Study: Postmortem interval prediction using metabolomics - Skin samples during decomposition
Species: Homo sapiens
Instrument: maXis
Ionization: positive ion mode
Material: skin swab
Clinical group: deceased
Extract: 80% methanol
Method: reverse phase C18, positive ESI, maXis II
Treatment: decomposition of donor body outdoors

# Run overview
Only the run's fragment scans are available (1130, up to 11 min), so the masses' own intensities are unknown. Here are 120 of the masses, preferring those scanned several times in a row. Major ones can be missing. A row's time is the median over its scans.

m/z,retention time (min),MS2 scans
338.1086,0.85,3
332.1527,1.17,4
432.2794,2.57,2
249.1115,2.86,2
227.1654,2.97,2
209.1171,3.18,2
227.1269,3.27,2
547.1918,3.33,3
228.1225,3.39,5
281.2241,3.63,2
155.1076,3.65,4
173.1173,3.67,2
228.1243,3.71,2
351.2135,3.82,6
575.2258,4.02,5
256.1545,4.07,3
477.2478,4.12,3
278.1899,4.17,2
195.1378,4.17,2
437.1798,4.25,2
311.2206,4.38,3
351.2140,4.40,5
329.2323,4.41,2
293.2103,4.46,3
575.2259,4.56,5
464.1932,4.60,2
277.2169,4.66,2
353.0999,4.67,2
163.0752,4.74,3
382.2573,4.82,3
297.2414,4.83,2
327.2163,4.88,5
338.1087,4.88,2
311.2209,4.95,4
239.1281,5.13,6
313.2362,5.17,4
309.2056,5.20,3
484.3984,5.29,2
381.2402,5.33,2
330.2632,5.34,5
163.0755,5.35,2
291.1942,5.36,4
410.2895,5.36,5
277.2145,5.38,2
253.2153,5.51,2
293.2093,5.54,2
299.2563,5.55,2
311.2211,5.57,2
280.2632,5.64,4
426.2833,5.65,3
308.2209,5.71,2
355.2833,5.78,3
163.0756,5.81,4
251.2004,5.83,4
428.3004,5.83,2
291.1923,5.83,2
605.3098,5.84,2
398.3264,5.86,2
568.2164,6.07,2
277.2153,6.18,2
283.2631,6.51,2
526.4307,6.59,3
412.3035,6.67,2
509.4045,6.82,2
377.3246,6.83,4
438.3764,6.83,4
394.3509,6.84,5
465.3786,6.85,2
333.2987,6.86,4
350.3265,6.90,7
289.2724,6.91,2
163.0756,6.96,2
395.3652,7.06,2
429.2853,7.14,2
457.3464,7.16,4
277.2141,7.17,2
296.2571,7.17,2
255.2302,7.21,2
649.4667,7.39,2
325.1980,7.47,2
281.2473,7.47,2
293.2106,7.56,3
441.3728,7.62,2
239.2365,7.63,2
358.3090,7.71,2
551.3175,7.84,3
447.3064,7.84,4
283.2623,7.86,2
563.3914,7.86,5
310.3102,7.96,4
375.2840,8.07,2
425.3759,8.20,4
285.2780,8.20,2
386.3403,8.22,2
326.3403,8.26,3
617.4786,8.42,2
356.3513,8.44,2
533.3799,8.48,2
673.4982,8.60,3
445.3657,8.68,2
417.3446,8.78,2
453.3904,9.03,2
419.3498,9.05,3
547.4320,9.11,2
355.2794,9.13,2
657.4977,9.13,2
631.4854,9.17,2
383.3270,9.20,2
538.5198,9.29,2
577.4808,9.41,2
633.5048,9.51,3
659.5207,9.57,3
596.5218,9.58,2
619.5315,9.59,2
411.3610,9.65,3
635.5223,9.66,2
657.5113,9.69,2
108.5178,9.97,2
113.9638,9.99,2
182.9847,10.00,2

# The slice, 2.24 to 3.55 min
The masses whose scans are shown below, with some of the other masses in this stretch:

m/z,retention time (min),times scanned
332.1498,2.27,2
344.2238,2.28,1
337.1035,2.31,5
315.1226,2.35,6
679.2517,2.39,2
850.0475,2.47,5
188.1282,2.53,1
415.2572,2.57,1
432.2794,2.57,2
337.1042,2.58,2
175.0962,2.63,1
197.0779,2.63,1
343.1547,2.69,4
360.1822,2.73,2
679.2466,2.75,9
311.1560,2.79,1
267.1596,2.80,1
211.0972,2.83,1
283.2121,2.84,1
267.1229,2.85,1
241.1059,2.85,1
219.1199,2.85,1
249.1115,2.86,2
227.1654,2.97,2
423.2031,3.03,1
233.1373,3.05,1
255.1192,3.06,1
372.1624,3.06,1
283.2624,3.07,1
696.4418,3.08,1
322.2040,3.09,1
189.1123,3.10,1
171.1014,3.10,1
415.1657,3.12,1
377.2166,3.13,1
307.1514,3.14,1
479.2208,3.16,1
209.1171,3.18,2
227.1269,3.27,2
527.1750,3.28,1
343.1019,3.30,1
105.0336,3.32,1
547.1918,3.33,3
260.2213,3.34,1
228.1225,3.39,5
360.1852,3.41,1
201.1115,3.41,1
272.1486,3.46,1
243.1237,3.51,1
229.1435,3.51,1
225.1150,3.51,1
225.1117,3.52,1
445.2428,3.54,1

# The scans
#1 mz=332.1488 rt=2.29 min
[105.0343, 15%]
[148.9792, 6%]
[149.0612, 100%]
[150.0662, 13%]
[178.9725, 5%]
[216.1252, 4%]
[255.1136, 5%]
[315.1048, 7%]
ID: Assigned ions: 216.1252 C10H18NO4+, 149.0612 C9H9O2+, 105.0343 C7H5O+. Diethylene glycol dibenzoate, O=C(OCCOCCOC(=O)c1ccccc1)c1ccccc1; C18H18O5, [M+NH4]+. No standard was run. (p = 0.96). Likely class: Benzene and substituted derivatives.
Chance of each structure for C18H18O5 [M+NH4]+: Diethylene glycol dibenzoate, O=C(OCCOCCOC(=O)c1ccccc1)c1ccccc1: 96% | not listed: 4%

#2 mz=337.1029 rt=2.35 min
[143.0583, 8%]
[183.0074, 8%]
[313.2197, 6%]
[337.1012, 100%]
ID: The ion is C18H18NaO5+. This ion alone may not settle the call.

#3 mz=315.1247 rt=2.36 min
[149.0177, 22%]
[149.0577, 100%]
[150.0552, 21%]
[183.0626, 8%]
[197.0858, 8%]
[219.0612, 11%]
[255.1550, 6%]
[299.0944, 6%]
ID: The ion is C18H19O5+. A better scan would help confirm this. Much of the strong signal is not assigned to this ion.

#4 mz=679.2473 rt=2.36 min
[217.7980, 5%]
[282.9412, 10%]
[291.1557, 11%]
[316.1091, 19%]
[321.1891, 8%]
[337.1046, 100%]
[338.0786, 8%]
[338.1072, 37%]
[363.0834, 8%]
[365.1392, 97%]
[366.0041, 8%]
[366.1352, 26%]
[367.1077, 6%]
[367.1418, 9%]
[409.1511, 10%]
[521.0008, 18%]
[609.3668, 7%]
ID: Best ion formula, uncertain: C35H35N8O5S+. A better scan would help confirm this. (p = 0.60).
Chance of each structure for C35H34N8O5S [M+H]+: [C-]#[N+]C(=Cc1cc2c(s1)-c1ccc(N(C)CCOC(=O)NCc3ccc(COc4nc(N)nc5nc[nH]c45)cc3)cc1C2(C)C)C(=O)OC: 21% | COC(=O)C(C#N)=Cc1cc2c(s1)-c1ccc(N(C)CCOC(=O)NCc3ccc(COc4nc(N)nc5nc[nH]c45)cc3)cc1C2(C)C: 6% | not listed: 73%

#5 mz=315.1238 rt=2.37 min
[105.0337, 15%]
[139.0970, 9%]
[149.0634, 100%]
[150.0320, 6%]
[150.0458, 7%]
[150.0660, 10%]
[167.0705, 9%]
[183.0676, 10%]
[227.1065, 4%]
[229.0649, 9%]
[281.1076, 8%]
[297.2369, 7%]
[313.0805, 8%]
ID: The ion is C18H19O5+. A better scan would help confirm this. Much of the strong signal is not assigned to this ion.

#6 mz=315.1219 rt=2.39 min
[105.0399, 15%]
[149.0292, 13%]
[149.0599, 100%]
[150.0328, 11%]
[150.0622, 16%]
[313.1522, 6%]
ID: [M+H]+ of C18H18O5, probably Diethylene glycol dibenzoate, O=C(OCCOCCOC(=O)c1ccccc1)c1ccccc1. A better scan would help confirm this. (p = 0.76).
Chance of each structure for C18H18O5 [M+H]+: Diethylene glycol dibenzoate, O=C(OCCOCCOC(=O)c1ccccc1)c1ccccc1: 76% | not listed: 24%

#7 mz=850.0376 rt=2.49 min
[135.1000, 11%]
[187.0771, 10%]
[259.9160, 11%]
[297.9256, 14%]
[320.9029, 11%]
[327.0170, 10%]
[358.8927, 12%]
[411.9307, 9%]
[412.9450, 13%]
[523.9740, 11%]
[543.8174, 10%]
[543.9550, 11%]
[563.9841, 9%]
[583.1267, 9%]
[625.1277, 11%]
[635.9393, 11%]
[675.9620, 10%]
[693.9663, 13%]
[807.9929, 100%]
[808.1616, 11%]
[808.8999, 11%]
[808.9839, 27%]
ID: Precursor loses C3H6 to 807.9929. By mass alone: 135.1000 C6H15O3+.

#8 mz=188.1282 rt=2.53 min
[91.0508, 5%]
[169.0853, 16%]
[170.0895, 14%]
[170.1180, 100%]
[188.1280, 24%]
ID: C9H18NO3+; most likely C9H17NO3 as [M+H]+. No structure assigned. (p = 0.91).
Chance of each structure for C9H17NO3 [M+H]+: Hyacinthacine A4, CC1CCC2C(O)C(O)C(CO)N12: 28% | 8-methyl-2,3,5,6,7,8a-hexahydro-1H-indolizine-1,2,8-triol, CC1(O)CCCN2CC(O)C(O)C21: 4% | not listed: 68%

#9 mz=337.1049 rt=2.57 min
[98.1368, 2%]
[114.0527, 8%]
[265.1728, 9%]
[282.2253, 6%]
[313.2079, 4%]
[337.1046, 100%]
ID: The ion is C18H18NaO5+. This ion alone may not settle the call.

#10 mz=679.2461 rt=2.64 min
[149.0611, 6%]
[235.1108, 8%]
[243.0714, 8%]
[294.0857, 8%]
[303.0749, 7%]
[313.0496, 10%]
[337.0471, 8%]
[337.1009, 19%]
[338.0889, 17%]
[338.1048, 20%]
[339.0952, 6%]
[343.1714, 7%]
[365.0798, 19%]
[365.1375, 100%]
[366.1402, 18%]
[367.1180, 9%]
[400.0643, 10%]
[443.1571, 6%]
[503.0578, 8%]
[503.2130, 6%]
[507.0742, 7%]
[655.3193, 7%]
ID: Unknown.

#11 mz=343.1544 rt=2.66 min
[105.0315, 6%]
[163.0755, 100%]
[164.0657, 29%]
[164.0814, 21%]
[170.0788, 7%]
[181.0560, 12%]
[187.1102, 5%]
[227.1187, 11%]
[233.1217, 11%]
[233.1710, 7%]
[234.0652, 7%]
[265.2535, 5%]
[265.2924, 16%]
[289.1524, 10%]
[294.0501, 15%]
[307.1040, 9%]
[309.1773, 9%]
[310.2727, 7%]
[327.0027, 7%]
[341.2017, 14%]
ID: [M+H]+ of C20H22O5, probably Di(propylene glycol) dibenzoate, CC(COCC(C)OC(=O)c1ccccc1)OC(=O)c1ccccc1. Much of the strong signal is not assigned to this ion.

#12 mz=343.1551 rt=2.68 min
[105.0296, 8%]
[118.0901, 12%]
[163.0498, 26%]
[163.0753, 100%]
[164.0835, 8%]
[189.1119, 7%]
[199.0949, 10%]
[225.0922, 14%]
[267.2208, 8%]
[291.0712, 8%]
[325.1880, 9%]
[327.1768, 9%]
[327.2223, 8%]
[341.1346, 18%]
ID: [M+H]+ of C20H22O5, probably Di(propylene glycol) dibenzoate, CC(COCC(C)OC(=O)c1ccccc1)OC(=O)c1ccccc1. (p = 0.81).
Chance of each structure for C20H22O5 [M+H]+: Di(propylene glycol) dibenzoate, CC(COCC(C)OC(=O)c1ccccc1)OC(=O)c1ccccc1: 81% | not listed: 19%

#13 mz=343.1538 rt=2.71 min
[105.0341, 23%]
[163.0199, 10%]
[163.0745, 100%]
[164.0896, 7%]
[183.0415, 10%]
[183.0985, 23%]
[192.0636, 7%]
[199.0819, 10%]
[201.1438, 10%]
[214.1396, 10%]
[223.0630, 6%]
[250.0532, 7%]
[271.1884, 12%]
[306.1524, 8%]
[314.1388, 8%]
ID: [M+H]+ of C20H22O5, probably Di(propylene glycol) dibenzoate, CC(COCC(C)OC(=O)c1ccccc1)OC(=O)c1ccccc1. (p = 0.81).
Chance of each structure for C20H22O5 [M+H]+: Di(propylene glycol) dibenzoate, CC(COCC(C)OC(=O)c1ccccc1)OC(=O)c1ccccc1: 81% | not listed: 19%

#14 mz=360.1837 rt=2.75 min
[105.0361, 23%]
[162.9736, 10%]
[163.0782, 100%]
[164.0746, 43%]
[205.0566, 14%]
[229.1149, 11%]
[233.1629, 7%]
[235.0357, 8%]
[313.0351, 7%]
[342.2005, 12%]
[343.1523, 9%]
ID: The ion is C20H26NO5+. A better scan would help confirm this. Much of the strong signal is not assigned to this ion.

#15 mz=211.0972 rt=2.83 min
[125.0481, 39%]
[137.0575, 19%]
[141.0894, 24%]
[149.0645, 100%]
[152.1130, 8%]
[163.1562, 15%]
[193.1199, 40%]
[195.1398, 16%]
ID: The ion is C11H15O4+. A better scan would help confirm this. Much of the strong signal is not assigned to this ion.

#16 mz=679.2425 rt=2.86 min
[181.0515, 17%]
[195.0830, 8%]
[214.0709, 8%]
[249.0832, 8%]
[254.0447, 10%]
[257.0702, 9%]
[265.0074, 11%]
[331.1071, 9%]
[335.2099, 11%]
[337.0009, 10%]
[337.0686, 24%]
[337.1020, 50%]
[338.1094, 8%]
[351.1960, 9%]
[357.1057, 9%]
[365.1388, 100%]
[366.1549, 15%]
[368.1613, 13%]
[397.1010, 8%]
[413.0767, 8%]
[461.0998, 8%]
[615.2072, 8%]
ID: Best ion formula, uncertain: C35H35N8O5S+. (p = 0.58).
Chance of each structure for C35H34N8O5S [M+H]+: [C-]#[N+]C(=Cc1cc2c(s1)-c1ccc(N(C)CCOC(=O)NCc3ccc(COc4nc(N)nc5nc[nH]c45)cc3)cc1C2(C)C)C(=O)OC: 20% | COC(=O)C(C#N)=Cc1cc2c(s1)-c1ccc(N(C)CCOC(=O)NCc3ccc(COc4nc(N)nc5nc[nH]c45)cc3)cc1C2(C)C: 10% | not listed: 70%

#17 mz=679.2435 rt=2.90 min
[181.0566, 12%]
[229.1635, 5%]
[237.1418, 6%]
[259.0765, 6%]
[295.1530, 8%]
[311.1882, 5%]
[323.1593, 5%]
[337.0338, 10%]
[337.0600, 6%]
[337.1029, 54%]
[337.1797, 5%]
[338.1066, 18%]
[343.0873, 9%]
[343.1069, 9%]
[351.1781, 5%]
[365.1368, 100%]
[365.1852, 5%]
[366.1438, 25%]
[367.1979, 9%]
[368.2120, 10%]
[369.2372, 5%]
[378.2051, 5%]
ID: Best ion formula, uncertain: C35H35N8O5S+. (p = 0.58).
Chance of each structure for C35H34N8O5S [M+H]+: [C-]#[N+]C(=Cc1cc2c(s1)-c1ccc(N(C)CCOC(=O)NCc3ccc(COc4nc(N)nc5nc[nH]c45)cc3)cc1C2(C)C)C(=O)OC: 29% | COC(=O)C(C#N)=Cc1cc2c(s1)-c1ccc(N(C)CCOC(=O)NCc3ccc(COc4nc(N)nc5nc[nH]c45)cc3)cc1C2(C)C: 9% | not listed: 62%

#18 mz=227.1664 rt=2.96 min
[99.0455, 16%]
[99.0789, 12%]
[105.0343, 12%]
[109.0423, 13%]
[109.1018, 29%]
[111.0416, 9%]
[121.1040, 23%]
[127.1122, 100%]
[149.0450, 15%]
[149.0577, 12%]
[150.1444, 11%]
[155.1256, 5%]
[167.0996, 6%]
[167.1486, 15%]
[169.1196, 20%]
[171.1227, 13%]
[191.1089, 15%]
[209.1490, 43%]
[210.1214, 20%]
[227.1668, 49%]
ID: By mass alone: 109.1018 C8H13+, 99.0455 C5H7O2+.

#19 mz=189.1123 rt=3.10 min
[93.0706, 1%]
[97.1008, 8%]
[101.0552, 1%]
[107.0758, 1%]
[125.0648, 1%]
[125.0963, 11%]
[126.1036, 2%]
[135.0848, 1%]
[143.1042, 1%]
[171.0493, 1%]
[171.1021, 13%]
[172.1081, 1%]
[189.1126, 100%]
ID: Neutral formula C9H16O4 ([M+H]+); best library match Azelaic acid, SMILES O=C(O)CCCCCCCC(=O)O. Lipid shorthand: FA 9:1;O2.

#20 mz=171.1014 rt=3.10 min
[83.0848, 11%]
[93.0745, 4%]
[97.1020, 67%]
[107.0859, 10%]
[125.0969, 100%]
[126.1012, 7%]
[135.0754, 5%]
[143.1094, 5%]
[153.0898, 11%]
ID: Elutes with scan 19, and the two masses fit one molecule, C9H16O4, as [M+H]+ there and [M+H-H2O]+ here. That would make the ion C9H15O3+.

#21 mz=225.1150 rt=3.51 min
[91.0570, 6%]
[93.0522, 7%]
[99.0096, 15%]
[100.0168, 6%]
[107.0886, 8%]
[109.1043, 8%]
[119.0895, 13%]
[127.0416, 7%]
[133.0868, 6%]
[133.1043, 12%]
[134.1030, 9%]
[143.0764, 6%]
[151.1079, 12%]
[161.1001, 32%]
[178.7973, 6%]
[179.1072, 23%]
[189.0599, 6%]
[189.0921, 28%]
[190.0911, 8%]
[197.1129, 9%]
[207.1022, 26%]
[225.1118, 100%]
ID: Precursor loses CH2O2 + H2O to 161.1001.

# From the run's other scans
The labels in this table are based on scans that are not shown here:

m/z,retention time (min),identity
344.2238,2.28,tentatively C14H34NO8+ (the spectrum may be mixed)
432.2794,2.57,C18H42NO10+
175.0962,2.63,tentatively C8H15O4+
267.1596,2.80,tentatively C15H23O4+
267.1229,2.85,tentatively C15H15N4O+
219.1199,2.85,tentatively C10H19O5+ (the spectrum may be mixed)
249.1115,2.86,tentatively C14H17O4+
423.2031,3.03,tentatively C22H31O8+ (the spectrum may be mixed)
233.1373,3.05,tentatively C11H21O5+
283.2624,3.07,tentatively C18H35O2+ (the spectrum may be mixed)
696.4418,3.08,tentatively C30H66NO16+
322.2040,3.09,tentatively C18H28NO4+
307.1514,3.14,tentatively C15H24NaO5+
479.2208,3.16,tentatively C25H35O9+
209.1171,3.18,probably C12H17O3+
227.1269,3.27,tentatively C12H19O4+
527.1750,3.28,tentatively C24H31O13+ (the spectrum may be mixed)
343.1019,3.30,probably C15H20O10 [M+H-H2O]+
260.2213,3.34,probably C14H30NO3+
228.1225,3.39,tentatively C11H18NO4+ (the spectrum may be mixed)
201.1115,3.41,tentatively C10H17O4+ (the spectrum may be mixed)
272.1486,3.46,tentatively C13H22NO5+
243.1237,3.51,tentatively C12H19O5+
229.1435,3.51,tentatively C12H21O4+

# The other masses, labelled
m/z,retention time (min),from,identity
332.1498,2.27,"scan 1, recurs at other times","Diethylene glycol dibenzoate, C18H18O5 [M+NH4]+, usually a lab contaminant (perhaps background, or a peak's tail)"
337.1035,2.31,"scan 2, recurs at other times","probably C18H18NaO5+ (perhaps background, or a peak's tail)"
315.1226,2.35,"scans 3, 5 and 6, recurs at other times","likely Diethylene glycol dibenzoate, C18H18O5 [M+H]+, usually a lab contaminant (perhaps background, or a peak's tail)"
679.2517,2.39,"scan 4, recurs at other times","tentatively C35H35N8O5S+ (perhaps background, or a peak's tail)"
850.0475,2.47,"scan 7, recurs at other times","not assigned (perhaps background, or a peak's tail)"
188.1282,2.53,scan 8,probably C9H17NO3 [M+H]+
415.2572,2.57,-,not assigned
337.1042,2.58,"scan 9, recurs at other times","probably C18H18NaO5+ (perhaps background, or a peak's tail)"
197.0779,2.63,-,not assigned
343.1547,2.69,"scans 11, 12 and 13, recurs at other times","likely Di(propylene glycol) dibenzoate, C20H22O5 [M+H]+ (the spectrum may be mixed), usually a lab contaminant (perhaps background, or a peak's tail)"
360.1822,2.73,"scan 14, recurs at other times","probably C20H26NO5+ (the spectrum may be mixed) (perhaps background, or a peak's tail)"
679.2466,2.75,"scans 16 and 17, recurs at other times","tentatively C35H35N8O5S+ (perhaps background, or a peak's tail)"
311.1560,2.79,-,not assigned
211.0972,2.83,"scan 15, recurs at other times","probably C11H15O4+ (the spectrum may be mixed) (perhaps background, or a peak's tail)"
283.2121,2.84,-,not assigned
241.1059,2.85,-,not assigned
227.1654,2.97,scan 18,not assigned
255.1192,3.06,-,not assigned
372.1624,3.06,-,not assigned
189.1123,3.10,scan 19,"putatively Azelaic acid, C9H16O4 [M+H]+"
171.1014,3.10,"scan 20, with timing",probably [M+H-H2O]+ of the molecule that gives 189.1123 (putatively Azelaic acid)
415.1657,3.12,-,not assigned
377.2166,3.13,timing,probably [2M+H]+ of the molecule that gives 189.1123 (putatively Azelaic acid)
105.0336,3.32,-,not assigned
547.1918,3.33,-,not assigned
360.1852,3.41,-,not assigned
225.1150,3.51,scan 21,not assigned
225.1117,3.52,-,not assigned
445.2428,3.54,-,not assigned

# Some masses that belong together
- At 3.10 min, 3 masses probably come from one molecule, putatively Azelaic acid (C9H16O4): 189.1123 [M+H]+, 171.1014 [M+H-H2O]+ and 377.2166 [2M+H]+.